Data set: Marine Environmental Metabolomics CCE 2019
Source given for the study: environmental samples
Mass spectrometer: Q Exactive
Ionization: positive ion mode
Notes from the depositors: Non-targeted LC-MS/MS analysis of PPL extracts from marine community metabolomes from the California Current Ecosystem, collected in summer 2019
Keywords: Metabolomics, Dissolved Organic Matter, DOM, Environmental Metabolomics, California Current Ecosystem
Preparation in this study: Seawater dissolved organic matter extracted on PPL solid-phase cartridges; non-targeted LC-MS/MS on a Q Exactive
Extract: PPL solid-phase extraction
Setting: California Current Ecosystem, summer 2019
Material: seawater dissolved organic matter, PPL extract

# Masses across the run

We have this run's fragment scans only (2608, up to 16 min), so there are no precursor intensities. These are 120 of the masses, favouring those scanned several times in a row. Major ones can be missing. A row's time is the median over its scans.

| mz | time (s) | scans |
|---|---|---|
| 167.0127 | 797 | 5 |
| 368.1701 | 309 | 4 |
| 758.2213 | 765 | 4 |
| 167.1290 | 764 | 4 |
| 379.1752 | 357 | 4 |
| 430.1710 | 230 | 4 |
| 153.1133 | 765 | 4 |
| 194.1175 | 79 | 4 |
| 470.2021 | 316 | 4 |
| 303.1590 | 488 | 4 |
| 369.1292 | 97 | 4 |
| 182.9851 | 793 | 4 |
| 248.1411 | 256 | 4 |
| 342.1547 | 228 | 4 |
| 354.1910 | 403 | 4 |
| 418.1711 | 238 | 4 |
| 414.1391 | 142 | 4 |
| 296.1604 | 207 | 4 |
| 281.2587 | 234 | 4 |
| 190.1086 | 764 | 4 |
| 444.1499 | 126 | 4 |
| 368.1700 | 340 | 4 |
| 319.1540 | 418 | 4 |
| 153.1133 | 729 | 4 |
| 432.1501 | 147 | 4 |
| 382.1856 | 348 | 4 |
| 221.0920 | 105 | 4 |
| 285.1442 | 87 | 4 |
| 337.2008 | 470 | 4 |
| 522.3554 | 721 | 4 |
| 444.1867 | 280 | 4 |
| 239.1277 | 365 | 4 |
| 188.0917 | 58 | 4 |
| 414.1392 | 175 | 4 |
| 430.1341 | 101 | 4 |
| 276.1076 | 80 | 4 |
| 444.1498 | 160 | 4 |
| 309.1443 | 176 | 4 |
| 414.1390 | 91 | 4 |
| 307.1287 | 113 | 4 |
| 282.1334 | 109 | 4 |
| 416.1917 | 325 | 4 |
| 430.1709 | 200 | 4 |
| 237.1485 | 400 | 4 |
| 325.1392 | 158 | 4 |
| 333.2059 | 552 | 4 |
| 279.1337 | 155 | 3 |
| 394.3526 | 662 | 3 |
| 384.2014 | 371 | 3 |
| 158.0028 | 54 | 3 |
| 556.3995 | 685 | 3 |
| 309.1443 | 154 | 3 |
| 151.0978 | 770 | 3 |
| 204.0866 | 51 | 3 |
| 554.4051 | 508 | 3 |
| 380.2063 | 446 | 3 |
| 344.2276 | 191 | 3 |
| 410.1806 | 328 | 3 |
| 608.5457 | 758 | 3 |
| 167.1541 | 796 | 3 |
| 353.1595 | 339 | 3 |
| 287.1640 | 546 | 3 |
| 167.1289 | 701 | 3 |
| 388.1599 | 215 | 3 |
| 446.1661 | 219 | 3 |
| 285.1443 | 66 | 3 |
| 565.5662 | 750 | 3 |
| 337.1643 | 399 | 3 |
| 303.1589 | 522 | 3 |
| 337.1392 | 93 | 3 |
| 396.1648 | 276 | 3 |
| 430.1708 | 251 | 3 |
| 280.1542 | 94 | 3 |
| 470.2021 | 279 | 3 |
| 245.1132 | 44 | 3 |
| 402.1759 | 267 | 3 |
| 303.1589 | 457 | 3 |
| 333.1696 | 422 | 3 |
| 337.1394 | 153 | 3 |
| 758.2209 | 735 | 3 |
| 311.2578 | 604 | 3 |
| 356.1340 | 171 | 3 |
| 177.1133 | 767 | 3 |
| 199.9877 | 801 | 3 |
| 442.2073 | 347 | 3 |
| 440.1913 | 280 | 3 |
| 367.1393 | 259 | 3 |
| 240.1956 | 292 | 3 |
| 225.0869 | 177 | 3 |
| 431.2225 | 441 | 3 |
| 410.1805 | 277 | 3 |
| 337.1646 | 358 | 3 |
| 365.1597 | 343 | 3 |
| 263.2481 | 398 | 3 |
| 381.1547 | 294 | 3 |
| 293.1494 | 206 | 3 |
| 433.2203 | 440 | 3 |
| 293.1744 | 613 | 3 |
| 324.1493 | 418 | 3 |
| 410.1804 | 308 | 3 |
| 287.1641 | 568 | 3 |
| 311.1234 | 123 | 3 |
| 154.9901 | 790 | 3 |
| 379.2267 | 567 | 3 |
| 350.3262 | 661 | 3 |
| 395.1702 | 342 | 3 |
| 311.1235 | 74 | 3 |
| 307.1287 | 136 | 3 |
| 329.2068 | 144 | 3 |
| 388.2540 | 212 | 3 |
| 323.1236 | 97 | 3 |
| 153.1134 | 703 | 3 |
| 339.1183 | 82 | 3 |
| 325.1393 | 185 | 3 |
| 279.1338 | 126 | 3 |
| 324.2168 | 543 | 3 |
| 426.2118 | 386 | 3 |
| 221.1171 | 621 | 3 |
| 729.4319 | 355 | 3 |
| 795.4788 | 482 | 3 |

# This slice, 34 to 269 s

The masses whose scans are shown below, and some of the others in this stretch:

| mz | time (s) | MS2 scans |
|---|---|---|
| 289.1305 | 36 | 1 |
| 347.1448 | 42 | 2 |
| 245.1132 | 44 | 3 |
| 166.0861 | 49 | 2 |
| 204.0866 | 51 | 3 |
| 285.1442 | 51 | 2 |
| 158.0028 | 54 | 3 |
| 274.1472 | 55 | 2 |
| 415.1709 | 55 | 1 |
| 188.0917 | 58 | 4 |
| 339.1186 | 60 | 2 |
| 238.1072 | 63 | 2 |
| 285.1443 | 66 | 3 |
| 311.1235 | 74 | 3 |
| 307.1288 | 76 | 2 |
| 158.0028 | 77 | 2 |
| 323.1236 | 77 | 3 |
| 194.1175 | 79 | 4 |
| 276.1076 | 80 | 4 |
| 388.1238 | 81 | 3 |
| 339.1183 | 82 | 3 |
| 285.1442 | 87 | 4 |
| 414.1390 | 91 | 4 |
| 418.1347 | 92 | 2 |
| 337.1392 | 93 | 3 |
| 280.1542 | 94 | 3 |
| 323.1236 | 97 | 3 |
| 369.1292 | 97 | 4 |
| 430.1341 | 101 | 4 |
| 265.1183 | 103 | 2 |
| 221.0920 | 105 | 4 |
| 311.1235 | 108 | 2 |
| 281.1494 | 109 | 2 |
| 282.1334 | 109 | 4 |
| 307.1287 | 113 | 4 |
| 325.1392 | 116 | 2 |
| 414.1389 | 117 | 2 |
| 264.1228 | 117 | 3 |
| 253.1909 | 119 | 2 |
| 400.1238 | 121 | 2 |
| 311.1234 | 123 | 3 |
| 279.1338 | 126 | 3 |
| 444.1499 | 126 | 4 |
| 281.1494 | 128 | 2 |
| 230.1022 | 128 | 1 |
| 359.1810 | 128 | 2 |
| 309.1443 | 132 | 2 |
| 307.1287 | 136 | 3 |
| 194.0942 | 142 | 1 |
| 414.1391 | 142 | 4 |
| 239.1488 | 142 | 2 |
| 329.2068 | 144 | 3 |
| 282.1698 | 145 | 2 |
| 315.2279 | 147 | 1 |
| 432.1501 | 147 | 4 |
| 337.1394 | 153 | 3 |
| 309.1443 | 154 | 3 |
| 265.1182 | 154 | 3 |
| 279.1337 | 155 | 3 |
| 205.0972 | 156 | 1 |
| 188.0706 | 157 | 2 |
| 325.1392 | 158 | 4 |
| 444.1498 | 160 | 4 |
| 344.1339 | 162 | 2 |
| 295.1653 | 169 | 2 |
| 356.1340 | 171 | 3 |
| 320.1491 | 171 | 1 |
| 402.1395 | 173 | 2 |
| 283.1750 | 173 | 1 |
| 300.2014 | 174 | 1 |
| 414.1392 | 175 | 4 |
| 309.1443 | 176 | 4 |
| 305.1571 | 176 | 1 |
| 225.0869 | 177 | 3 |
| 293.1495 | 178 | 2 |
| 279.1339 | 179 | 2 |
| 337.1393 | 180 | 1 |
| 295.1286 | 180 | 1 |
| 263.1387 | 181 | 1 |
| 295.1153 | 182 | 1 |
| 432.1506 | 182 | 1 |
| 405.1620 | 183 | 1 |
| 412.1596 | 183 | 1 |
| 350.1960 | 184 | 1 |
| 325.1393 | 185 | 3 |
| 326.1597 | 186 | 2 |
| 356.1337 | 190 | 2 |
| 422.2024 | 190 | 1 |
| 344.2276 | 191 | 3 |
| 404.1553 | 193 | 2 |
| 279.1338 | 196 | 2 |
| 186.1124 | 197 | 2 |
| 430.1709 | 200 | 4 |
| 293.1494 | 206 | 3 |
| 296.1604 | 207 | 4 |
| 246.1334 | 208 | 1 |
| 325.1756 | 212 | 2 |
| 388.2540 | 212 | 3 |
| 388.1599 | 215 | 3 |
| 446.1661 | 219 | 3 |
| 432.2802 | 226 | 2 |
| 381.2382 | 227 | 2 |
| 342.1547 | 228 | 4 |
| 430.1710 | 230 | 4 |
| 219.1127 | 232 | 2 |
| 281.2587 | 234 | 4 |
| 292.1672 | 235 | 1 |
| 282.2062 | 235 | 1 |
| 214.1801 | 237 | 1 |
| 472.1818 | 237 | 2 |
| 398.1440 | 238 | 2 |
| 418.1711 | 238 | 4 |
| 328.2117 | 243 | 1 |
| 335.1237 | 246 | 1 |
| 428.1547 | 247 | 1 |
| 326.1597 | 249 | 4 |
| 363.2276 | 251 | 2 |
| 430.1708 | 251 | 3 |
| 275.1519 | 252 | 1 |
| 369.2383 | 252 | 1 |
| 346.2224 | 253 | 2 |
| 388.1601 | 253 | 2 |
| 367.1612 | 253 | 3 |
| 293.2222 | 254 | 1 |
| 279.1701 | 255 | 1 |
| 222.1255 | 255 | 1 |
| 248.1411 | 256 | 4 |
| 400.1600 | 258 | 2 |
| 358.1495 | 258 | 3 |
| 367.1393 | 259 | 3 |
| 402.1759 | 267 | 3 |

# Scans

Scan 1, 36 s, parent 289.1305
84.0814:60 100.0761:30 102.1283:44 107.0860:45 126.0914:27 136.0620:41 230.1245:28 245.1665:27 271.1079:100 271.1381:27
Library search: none. No formula scored well. By mass alone: 136.0620 C5H6N5+, 126.0914 C7H12NO+, 107.0860 C8H11+, 102.1283 C6H16N+, 100.0761 C5H10NO+, 84.0814 C5H10N+.

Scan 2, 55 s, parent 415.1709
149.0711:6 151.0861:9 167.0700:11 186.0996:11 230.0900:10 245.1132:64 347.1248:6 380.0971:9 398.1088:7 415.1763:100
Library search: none. Tentative formulas, best first: C18H27N2O9+, score 0.21.

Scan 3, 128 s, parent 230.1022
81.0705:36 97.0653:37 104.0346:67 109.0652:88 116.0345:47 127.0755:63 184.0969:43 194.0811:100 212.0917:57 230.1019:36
C10H16NO5+; most likely C10H15NO5 as [M+H]+. No structure assigned. Confidence 0.86.
Fragment ions:
- 81.0705 C6H9+
- 97.0653 C6H9O+
- 104.0346 C3H6NO3+
- 109.0652 C7H9O+
- 116.0345 C4H6NO3+
- 127.0755 C7H11O2+
- 184.0969 C9H14NO3+ loss of CH2O2
- 194.0811 C10H12NO3+ loss of 2 H2O
- 212.0917 C10H14NO4+ loss of H2O
- 230.1019 C10H16NO5+ precursor

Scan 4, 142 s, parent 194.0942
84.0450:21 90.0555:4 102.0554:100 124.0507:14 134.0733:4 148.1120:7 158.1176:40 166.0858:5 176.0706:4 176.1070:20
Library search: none. Tentative formulas, best first: C8H17ClNO2+, score 0.12. Mass differences fit HCl to 158.1176. By mass alone: 158.1176 C8H16NO2+, 124.0507 C5H6N3O+, 102.0554 C4H8NO2+, 84.0450 C4H6NO+.

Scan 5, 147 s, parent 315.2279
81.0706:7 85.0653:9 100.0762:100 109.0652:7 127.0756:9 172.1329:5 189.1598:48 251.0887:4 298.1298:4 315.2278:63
C16H31N2O4+; most likely C16H30N2O4 as [M+H]+. No structure assigned. Confidence 0.81.
Fragment ions:
- 81.0706 C6H9+
- 85.0653 C5H9O+
- 100.0762 C5H10NO+
- 109.0652 C7H9O+
- 127.0756 C7H11O2+
- 172.1329 C9H18NO2+
- 189.1598 C9H21N2O2+
- 315.2278 C16H31N2O4+ precursor

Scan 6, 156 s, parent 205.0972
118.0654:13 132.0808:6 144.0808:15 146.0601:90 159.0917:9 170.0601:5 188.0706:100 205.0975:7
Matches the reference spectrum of Tryptophan. Formula C11H12N2O2, ion [M+H]+, structure NC(Cc1c[nH]c2ccccc12)C(=O)O. Ambiguous: O=C(O)CNCc1c[nH]c2ccccc12 fits too.
Fragment ions:
- 118.0654 C8H8N+ loss of C3H5NO2
- 132.0808 C9H10N+ loss of C2H3NO2
- 144.0808 C10H10N+ loss of CH3NO2
- 146.0601 C9H8NO+ loss of C2H5NO
- 159.0917 C10H11N2+ loss of CH2O2
- 170.0601 C11H8NO+ loss of H2O + NH3
- 188.0706 C11H10NO2+ loss of NH3
- 205.0975 C11H13N2O2+ precursor

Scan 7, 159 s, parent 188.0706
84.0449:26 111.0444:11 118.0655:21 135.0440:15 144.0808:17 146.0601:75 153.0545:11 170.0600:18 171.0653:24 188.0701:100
Elutes with scan 6, and the two masses fit one molecule, C11H12N2O2, as [M+H]+ there and [M+H-NH3]+ here. The ion is then C11H10NO2+.
Fragment ions:
- 84.0449 C4H6NO+
- 111.0444 C6H7O2+ loss of C5H3N
- 118.0655 C8H8N+ loss of C3H2O2
- 135.0440 C8H7O2+ loss of C3H3N
- 144.0808 C10H10N+ loss of CO2
- 146.0601 C9H8NO+ loss of C2H2O
- 170.0600 C11H8NO+ loss of H2O
- 188.0701 C11H10NO2+ precursor

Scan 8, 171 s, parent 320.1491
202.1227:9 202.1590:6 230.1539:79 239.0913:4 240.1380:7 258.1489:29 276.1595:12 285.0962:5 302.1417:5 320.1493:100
C17H22NO5+; most likely C17H21NO5 as [M+H]+. No structure assigned. Confidence 0.88.
Fragment ions:
- 202.1227 C13H16NO+
- 202.1590 C14H20N+
- 230.1539 C15H20NO+ loss of C2H2O4
- 239.0913 C12H15O5+ loss of C5H7N
- 240.1380 C16H18NO+ loss of CH4O4
- 258.1489 C16H20NO2+ loss of CH2O3
- 276.1595 C16H22NO3+ loss of CO2
- 320.1493 C17H22NO5+ precursor

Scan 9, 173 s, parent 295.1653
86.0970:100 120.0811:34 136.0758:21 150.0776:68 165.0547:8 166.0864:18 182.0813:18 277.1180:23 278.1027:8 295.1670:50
C15H23N2O4+; most likely C15H22N2O4 as [M+H]+. No structure assigned. Confidence 0.93. Likely class: Carboxylic acids and derivatives.
Chance of each structure for C15H22N2O4 [M+H]+:
- H-Leu-Tyr-OH, CC(C)CC(N)C(=O)NC(Cc1ccc(O)cc1)C(=O)O 0.19
- Ile-Tyr, CCC(C)C(N)C(=O)NC(Cc1ccc(O)cc1)C(=O)O 0.06
- something else 0.75
Fragment ions:
- 86.0970 C5H12N+
- 120.0811 C8H10N+
- 136.0758 C8H10NO+
- 165.0547 C9H9O3+
- 166.0864 C9H12NO2+
- 182.0813 C9H12NO3+
- 295.1670 C15H23N2O4+ precursor

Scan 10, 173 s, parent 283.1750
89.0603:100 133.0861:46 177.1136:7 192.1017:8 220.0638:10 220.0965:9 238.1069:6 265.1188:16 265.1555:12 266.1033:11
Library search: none. Tentative formulas, best first: C12H27O7+, score 0.41. By mass alone: 89.0603 C4H9O2+.

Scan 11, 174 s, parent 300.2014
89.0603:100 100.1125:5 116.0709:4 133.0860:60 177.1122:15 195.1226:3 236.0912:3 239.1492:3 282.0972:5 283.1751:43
C12H26O7, seen as [M+NH4]+; assigned to Hexaethylene glycol, OCCOCCOCCOCCOCCOCCO. Confidence 0.94. Likely class: Organooxygen compounds.
Chance of each structure for C12H26O7 [M+NH4]+:
- Hexaethylene glycol, OCCOCCOCCOCCOCCOCCO 0.94
- something else 0.06
Fragment ions:
- 89.0603 C4H9O2+ (piece *CCOCCO)
- 283.1751 C12H27O7+ loss of NH3

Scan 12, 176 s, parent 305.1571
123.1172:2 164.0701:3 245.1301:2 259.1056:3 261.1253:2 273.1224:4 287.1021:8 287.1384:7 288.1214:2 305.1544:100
Comes out with scan 11, and together they fit one molecule, C12H26O7, as [M+NH4]+ there and [M+Na]+ here. Without that clue: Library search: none. No formula scored well. By mass alone: 123.1172 C9H15+.

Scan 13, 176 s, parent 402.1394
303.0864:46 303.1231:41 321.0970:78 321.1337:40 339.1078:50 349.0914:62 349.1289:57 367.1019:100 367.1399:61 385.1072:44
C17H24NO10+; most likely C17H20O10 as [M+NH4]+. No structure assigned.

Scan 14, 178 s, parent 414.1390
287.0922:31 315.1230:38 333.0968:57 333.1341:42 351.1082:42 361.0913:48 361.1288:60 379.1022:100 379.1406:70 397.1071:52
C18H24NO10+; most likely C18H20O10 as [M+NH4]+. No structure assigned.

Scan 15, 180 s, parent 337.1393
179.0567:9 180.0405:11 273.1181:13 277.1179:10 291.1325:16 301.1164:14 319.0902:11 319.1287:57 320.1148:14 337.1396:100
Tentative composition C16H21N2O6+.

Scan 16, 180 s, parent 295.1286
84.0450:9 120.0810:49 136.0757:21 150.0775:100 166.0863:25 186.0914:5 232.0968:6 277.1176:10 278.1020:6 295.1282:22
Likely Glutamylphenylalanine, NC(CCC(=O)NC(Cc1ccccc1)C(=O)O)C(=O)O (C14H18N2O5, [M+H]+). Confidence 0.77.
Chance of each structure for C14H18N2O5 [M+H]+:
- Glutamylphenylalanine, NC(CCC(=O)NC(Cc1ccccc1)C(=O)O)C(=O)O 0.77
- something else 0.23
Fragment ions:
- 84.0450 C4H6NO+
- 120.0810 C8H10N+ phenylalanine immonium
- 136.0757 C8H10NO+
- 150.0775 C5H12NO4+
- 166.0863 C9H12NO2+ (piece *NC(Cc1ccccc1)C(=O)O)
- 186.0914 C12H12NO+
- 232.0968 C13H14NO3+ loss of CH5NO2
- 295.1282 C14H19N2O5+ precursor

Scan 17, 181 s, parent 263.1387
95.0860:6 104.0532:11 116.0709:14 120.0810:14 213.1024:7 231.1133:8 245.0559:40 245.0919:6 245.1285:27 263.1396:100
Composition C14H19N2O3+; not identified further. Confidence 0.91.
Fragment ions:
- 95.0860 C7H11+
- 116.0709 C5H10NO2+
- 120.0810 C8H10N+
- 213.1024 C13H13N2O+
- 231.1133 C13H15N2O2+ loss of CH4O
- 245.1285 C14H17N2O2+ loss of H2O
- 263.1396 C14H19N2O3+ precursor

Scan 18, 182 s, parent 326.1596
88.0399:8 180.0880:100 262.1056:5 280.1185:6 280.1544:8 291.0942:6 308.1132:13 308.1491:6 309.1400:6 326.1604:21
C16H24NO6+; most likely C16H23NO6 as [M+H]+. No structure assigned. Confidence 0.82.
Fragment ions:
- 88.0399 C3H6NO2+
- 180.0880 C6H14NO5+
- 280.1185 C14H18NO5+ loss of C2H6O
- 280.1544 C15H22NO4+ loss of CH2O2
- 326.1604 C16H24NO6+ precursor

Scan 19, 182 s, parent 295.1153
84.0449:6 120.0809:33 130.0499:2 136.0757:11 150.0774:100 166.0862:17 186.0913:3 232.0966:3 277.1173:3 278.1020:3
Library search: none. No formula scored well. By mass alone: 150.0774 C6H8N5+, 136.0757 C8H10NO+, 120.0809 C8H10N+, 84.0449 C4H6NO+.

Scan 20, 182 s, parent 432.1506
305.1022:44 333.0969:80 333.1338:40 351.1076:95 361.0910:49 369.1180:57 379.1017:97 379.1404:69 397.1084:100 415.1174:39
C18H26NO11+; most likely C18H22O11 as [M+NH4]+. No structure assigned.

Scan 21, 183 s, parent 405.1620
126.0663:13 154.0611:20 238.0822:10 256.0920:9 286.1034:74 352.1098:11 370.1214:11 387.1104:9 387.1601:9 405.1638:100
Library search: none. Tentative formulas, best first: C15H25N4O9+, score 0.16. By mass alone: 154.0611 C6H8N3O2+, 126.0663 C5H8N3O+.

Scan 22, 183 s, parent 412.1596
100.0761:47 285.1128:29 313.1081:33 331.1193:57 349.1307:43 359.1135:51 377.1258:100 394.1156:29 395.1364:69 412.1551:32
Composition C19H26NO9+; not identified further. Confidence 1.00.
Fragment ions:
- 285.1128 C17H17O4+
- 313.1081 C18H17O5+
- 331.1193 C18H19O6+
- 359.1135 C19H19O7+ loss of 2 H2O + NH3

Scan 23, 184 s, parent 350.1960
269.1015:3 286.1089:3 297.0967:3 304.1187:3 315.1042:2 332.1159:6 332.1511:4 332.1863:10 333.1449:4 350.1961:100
Tentative composition C19H28NO5+. Confidence 0.85.
Fragment ions:
- 332.1863 C19H26NO4+ loss of H2O
- 350.1961 C19H28NO5+ precursor

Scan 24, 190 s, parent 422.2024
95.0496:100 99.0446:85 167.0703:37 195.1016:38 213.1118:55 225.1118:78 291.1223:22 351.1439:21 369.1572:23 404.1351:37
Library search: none. No formula scored well. By mass alone: 99.0446 C5H7O2+, 95.0496 C6H7O+.

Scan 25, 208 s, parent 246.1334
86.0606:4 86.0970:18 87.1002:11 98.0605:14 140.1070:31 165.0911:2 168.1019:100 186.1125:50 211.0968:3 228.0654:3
C11H20NO5+; most likely C11H19NO5 as [M+H]+. No structure assigned. Confidence 0.86.
Fragment ions:
- 86.0606 C4H8NO+
- 86.0970 C5H12N+
- 98.0605 C5H8NO+
- 140.1070 C8H14NO+
- 168.1019 C9H14NO2+ loss of C2H6O3
- 186.1125 C9H16NO3+ loss of C2H4O2

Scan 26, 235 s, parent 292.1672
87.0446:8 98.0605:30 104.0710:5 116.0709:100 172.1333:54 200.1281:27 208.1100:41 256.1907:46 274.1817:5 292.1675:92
Tentative composition C15H22N3O3+. Confidence 0.63.
Fragment ions:
- 87.0446 C4H7O2+
- 98.0605 C5H8NO+
- 104.0710 C4H10NO2+
- 116.0709 C5H10NO2+
- 172.1333 C9H18NO2+
- 200.1281 C10H18NO3+ loss of C5H4N2
- 208.1100 C12H16O3+•
- 292.1675 C15H22N3O3+ precursor

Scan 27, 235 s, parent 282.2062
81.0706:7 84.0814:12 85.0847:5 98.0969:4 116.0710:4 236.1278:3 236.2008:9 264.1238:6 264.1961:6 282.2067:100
Composition C16H28NO3+; not identified further. Confidence 0.99.
Fragment ions:
- 81.0706 C6H9+
- 84.0814 C5H10N+
- 98.0969 C6H12N+
- 116.0710 C5H10NO2+
- 236.2008 C15H26NO+ loss of CH2O2
- 264.1961 C16H26NO2+ loss of H2O
- 282.2067 C16H28NO3+ precursor

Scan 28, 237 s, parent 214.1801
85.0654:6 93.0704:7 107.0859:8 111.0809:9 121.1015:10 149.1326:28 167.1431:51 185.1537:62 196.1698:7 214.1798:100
Composition C12H24NO2+; not identified further. Confidence 0.98.
Fragment ions:
- 85.0654 C5H9O+
- 93.0704 C7H9+
- 107.0859 C8H11+
- 111.0809 C7H11O+
- 149.1326 C11H17+
- 167.1431 C11H19O+ loss of CH5NO
- 185.1537 C11H21O2+ loss of CH3N
- 196.1698 C12H22NO+ loss of H2O
- 214.1798 C12H24NO2+ precursor

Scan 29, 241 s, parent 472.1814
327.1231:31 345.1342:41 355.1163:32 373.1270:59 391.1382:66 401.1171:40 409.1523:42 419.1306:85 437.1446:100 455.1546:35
C21H30NO11+; most likely C21H26O11 as [M+NH4]+. No structure assigned.

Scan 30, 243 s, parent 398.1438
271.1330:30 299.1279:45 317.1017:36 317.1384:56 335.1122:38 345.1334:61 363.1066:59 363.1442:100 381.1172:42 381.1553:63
Composition C18H24NO9+; not identified further.

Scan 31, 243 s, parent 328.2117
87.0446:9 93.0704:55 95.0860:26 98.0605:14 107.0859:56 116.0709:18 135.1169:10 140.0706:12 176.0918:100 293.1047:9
Tentative composition C17H30NO5+. Confidence 0.89.
Fragment ions:
- 87.0446 C4H7O2+
- 93.0704 C7H9+
- 95.0860 C7H11+
- 98.0605 C5H8NO+
- 107.0859 C8H11+
- 116.0709 C5H10NO2+
- 135.1169 C10H15+
- 140.0706 C7H10NO2+
- 176.0918 C7H14NO4+

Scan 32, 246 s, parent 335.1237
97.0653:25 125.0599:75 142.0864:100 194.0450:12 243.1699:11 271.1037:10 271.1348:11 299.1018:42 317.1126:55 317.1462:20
Tentative composition C16H19N2O6+. This scan alone may not settle the call. Confidence 0.78.
Fragment ions:
- 97.0653 C6H9O+
- 125.0599 C7H9O2+
- 142.0864 C7H12NO2+
- 194.0450 C9H8NO4+

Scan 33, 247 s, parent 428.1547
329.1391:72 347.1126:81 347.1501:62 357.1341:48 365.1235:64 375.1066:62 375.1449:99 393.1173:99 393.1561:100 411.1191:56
C19H26NO10+; most likely C19H22O10 as [M+NH4]+. No structure assigned. Confidence 0.91.
Fragment ions:
- 347.1126 C18H19O7+
- 365.1235 C18H21O8+ loss of CH5NO2

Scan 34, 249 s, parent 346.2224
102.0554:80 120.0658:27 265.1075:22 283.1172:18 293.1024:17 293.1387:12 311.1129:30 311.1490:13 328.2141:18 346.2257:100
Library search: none. No formula scored well. Mass differences fit H2O to 328.2141. By mass alone: 120.0658 C4H10NO3+, 102.0554 C4H8NO2+.

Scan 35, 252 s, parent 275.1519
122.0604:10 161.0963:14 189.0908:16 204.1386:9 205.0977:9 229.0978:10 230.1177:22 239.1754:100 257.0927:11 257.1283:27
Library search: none. No formula scored well. Mass differences fit HCl to 239.1754. By mass alone: 122.0604 C7H8NO+.

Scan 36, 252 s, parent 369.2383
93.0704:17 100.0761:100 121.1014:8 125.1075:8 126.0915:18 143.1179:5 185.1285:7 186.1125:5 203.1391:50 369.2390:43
Tentative composition C19H33N2O5+. Confidence 0.81.
Fragment ions:
- 93.0704 C7H9+
- 100.0761 C5H10NO+
- 125.1075 C7H13N2+
- 126.0915 C7H12NO+
- 143.1179 C7H15N2O+
- 185.1285 C9H17N2O2+
- 186.1125 C9H16NO3+
- 203.1391 C9H19N2O3+
- 369.2390 C19H33N2O5+ precursor

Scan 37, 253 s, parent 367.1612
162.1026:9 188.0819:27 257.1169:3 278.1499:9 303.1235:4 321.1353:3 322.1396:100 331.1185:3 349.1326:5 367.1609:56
Tentative composition C16H23N4O6+.

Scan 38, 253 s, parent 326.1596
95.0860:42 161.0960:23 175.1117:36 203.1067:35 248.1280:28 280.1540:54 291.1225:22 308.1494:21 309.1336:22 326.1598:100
C16H24NO6+; most likely C16H23NO6 as [M+H]+. No structure assigned. Confidence 0.88.
Fragment ions:
- 95.0860 C7H11+
- 161.0960 C11H13O+
- 175.1117 C12H15O+
- 203.1067 C13H15O2+
- 248.1280 C14H18NO3+ loss of C2H6O3
- 308.1494 C16H22NO5+ loss of H2O
- 309.1336 C16H21O6+ loss of NH3
- 326.1598 C16H24NO6+ precursor

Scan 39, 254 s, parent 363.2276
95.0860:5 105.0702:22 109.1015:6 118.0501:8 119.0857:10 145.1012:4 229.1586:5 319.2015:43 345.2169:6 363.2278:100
Composition C20H31N2O4+; not identified further. Confidence 0.92.
Fragment ions:
- 95.0860 C7H11+
- 105.0702 C8H9+
- 109.1015 C8H13+
- 118.0501 C4H8NO3+
- 119.0857 C9H11+
- 229.1586 C16H21O+
- 363.2278 C20H31N2O4+ precursor

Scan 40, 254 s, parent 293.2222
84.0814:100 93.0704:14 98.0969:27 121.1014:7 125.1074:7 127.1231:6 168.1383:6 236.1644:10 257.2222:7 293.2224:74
Tentative composition C17H29N2O2+. Another ion of the same compound would help confirm this. Confidence 0.77.
Fragment ions:
- 84.0814 C5H10N+
- 93.0704 C7H9+
- 98.0969 C6H12N+
- 125.1074 C7H13N2+
- 127.1231 C7H15N2+
- 168.1383 C10H18NO+
- 236.1644 C14H22NO2+ loss of C3H7N
- 293.2224 C17H29N2O2+ precursor

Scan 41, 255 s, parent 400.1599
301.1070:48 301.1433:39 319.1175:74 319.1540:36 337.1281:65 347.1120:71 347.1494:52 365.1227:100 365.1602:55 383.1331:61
C18H26NO9+; most likely C18H22O9 as [M+NH4]+. No structure assigned. Confidence 0.99.
Fragment ions:
- 301.1070 C17H17O5+
- 319.1175 C17H19O6+
- 337.1281 C17H21O7+ loss of CH5NO2

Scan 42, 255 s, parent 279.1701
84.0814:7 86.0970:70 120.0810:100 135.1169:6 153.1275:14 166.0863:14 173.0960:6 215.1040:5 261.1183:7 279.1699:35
Tentatively H-Leu-Phe-OH, CC(C)CC(N)C(=O)NC(Cc1ccccc1)C(=O)O or a related isomer (C15H22N2O3, [M+H]+). Confidence 0.69. Likely class: Carboxylic acids and derivatives.
Chance of each structure for C15H22N2O3 [M+H]+:
- H-Leu-Phe-OH, CC(C)CC(N)C(=O)NC(Cc1ccccc1)C(=O)O 0.49
- H-Ile-Phe, CCC(C)C(N)C(=O)NC(Cc1ccccc1)C(=O)O 0.06
- something else 0.45
Fragment ions:
- 84.0814 C5H10N+
- 86.0970 C5H12N+
- 120.0810 C8H10N+
- 135.1169 C10H15+
- 153.1275 C10H17O+
- 166.0863 C9H12NO2+
- 173.0960 C12H13O+
- 279.1699 C15H23N2O3+ precursor

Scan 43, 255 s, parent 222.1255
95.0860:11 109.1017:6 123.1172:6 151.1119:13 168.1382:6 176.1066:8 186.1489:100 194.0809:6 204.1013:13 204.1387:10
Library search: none. No formula scored well. Mass differences fit HCl to 186.1489. By mass alone: 151.1119 C10H15O+, 123.1172 C9H15+, 109.1017 C8H13+, 95.0860 C7H11+.

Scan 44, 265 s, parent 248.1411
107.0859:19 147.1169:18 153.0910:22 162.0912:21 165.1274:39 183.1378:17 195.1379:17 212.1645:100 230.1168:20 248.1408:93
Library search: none. No formula scored well. Mass differences fit HCl to 212.1645. By mass alone: 165.1274 C11H17O+, 147.1169 C11H15+, 107.0859 C8H11+.

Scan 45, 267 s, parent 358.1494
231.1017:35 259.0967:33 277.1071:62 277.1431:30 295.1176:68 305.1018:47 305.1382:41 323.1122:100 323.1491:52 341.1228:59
C16H24NO8+; most likely C16H20O8 as [M+NH4]+. No structure assigned. Confidence 0.96.
Fragment ions:
- 231.1017 C14H15O3+
- 259.0967 C15H15O4+
- 277.1071 C15H17O5+
- 295.1176 C15H19O6+ loss of CH5NO2

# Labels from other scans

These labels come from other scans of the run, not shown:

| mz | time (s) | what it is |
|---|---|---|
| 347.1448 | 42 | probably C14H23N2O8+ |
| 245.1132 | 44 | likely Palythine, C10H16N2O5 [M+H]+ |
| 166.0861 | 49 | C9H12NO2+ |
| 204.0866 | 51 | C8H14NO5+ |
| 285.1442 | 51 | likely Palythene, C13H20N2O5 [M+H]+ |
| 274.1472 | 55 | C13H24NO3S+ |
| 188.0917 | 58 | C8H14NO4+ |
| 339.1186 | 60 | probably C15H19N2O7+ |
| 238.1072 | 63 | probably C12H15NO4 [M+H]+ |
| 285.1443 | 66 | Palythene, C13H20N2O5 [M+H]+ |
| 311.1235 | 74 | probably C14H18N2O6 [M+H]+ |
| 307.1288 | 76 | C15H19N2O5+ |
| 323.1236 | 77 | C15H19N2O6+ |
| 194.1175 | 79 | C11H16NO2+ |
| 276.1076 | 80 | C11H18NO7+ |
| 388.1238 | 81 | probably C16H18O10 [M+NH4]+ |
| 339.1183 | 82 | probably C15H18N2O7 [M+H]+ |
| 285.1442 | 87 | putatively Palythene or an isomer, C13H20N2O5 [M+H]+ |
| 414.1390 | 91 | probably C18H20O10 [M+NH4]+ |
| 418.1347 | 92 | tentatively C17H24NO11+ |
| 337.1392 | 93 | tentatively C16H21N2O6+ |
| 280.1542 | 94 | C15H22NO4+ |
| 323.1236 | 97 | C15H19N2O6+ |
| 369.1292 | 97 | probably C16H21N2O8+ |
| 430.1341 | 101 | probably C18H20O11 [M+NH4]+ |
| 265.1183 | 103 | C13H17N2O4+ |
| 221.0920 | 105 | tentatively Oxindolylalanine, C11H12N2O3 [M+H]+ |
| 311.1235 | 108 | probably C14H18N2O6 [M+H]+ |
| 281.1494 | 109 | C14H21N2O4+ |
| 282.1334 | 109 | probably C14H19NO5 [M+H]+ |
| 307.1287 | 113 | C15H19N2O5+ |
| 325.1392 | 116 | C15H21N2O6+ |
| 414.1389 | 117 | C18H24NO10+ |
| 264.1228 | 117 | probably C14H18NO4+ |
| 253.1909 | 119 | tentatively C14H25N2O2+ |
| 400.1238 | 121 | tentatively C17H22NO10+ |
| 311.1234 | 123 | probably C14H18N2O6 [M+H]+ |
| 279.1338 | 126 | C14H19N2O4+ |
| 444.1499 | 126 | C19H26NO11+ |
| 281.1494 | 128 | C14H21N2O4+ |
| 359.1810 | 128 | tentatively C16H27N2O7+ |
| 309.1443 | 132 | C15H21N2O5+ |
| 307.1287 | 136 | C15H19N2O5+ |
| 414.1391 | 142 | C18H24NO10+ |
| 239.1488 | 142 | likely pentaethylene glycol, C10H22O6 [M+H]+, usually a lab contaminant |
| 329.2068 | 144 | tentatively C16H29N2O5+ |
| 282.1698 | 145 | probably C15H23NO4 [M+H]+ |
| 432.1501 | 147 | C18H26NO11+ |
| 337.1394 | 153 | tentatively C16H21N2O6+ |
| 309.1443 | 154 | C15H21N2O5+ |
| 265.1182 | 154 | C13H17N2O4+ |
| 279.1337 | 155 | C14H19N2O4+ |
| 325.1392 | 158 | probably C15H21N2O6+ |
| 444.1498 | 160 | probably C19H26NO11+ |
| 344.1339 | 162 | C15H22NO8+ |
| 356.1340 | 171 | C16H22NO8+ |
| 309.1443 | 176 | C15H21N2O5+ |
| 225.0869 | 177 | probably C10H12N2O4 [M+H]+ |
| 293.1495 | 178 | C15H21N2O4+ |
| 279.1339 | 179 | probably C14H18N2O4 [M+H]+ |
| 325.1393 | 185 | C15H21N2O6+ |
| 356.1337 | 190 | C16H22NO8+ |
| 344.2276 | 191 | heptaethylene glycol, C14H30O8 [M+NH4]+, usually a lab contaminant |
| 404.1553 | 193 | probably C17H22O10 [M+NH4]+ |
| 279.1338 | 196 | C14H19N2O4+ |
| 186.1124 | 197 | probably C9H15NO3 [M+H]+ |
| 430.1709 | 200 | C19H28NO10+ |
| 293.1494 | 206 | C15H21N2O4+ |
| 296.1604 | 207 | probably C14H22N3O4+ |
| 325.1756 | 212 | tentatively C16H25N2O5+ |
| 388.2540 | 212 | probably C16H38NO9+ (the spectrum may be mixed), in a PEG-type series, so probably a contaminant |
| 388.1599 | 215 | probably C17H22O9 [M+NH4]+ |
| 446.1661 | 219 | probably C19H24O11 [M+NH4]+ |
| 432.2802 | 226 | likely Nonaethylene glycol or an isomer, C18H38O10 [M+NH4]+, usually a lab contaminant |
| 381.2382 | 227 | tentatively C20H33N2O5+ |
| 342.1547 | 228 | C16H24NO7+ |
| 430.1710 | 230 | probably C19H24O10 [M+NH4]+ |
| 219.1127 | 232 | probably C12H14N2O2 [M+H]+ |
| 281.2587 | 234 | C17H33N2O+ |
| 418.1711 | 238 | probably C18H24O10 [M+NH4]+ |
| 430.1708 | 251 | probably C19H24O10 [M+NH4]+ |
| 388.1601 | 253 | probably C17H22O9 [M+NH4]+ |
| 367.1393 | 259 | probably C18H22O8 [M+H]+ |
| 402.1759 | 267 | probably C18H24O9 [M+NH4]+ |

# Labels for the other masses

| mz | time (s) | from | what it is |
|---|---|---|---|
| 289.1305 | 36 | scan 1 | unassigned |
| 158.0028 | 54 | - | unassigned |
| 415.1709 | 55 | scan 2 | unassigned |
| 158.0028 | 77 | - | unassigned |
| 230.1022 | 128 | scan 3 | probably C10H15NO5 [M+H]+ |
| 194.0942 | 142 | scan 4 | unassigned |
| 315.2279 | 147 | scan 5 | probably C16H30N2O4 [M+H]+ |
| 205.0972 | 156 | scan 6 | putatively Tryptophan or an isomer, C11H12N2O2 [M+H]+ |
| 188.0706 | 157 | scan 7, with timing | probably [M+H-NH3]+ of the molecule that gives 205.0972 (putatively Tryptophan or an isomer) |
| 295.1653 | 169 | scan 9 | probably C15H22N2O4 [M+H]+ |
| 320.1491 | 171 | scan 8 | probably C17H21NO5 [M+H]+ |
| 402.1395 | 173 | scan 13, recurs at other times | probably C17H20O10 [M+NH4]+ (perhaps background, or a peak's tail) |
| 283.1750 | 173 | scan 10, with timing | probably [M+H]+ of the molecule that gives 300.2014 (Hexaethylene glycol), usually a lab contaminant |
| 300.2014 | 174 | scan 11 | Hexaethylene glycol, C12H26O7 [M+NH4]+, usually a lab contaminant |
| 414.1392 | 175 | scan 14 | probably C18H20O10 [M+NH4]+ |
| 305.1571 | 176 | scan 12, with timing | probably [M+Na]+ of the molecule that gives 300.2014 (Hexaethylene glycol), usually a lab contaminant |
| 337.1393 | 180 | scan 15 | tentatively C16H21N2O6+ |
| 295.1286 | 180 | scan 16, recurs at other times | likely Glutamylphenylalanine, C14H18N2O5 [M+H]+ (perhaps background, or a peak's tail) |
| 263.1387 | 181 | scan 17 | C14H19N2O3+ |
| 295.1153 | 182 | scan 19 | unassigned |
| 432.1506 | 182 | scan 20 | probably C18H22O11 [M+NH4]+ |
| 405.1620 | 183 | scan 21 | unassigned |
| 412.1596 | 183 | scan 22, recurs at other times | C19H26NO9+ (perhaps background, or a peak's tail) |
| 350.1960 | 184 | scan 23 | tentatively C19H28NO5+ |
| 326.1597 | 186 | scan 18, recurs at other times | probably C16H23NO6 [M+H]+ (perhaps background, or a peak's tail) |
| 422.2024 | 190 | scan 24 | unassigned |
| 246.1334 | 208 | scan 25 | probably C11H19NO5 [M+H]+ |
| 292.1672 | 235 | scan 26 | tentatively C15H22N3O3+ |
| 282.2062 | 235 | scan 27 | C16H28NO3+ |
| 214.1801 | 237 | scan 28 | C12H24NO2+ |
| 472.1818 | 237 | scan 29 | probably C21H26O11 [M+NH4]+ |
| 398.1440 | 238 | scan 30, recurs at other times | probably C18H24NO9+ (perhaps background, or a peak's tail) |
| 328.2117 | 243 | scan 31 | tentatively C17H30NO5+ |
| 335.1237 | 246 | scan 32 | tentatively C16H19N2O6+ |
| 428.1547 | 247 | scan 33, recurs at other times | probably C19H22O10 [M+NH4]+ (perhaps background, or a peak's tail) |
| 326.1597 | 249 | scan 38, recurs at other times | probably C16H23NO6 [M+H]+ (perhaps background, or a peak's tail) |
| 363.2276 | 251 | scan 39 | C20H31N2O4+ |
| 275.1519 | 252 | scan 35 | unassigned |
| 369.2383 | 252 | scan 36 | tentatively C19H33N2O5+ |
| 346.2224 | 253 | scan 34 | unassigned |
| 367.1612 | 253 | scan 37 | tentatively C16H23N4O6+ |
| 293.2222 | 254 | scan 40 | tentatively C17H29N2O2+ |
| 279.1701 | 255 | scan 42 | tentatively H-Leu-Phe-OH or an isomer, C15H22N2O3 [M+H]+ |
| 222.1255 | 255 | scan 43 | unassigned |
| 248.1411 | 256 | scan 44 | unassigned |
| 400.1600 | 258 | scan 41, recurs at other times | probably C18H22O9 [M+NH4]+ (perhaps background, or a peak's tail) |
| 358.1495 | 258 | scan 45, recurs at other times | probably C16H20O8 [M+NH4]+ (perhaps background, or a peak's tail) |

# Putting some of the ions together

- At 156 s, 2 masses probably come from one molecule, putatively Tryptophan or an isomer (C11H12N2O2): 205.0972 [M+H]+ and 188.0706 [M+H-NH3]+.
- At 174 s, 3 masses probably come from one molecule, Hexaethylene glycol (C12H26O7), usually a lab contaminant: 300.2014 [M+NH4]+, 283.1750 [M+H]+ and 305.1571 [M+Na]+.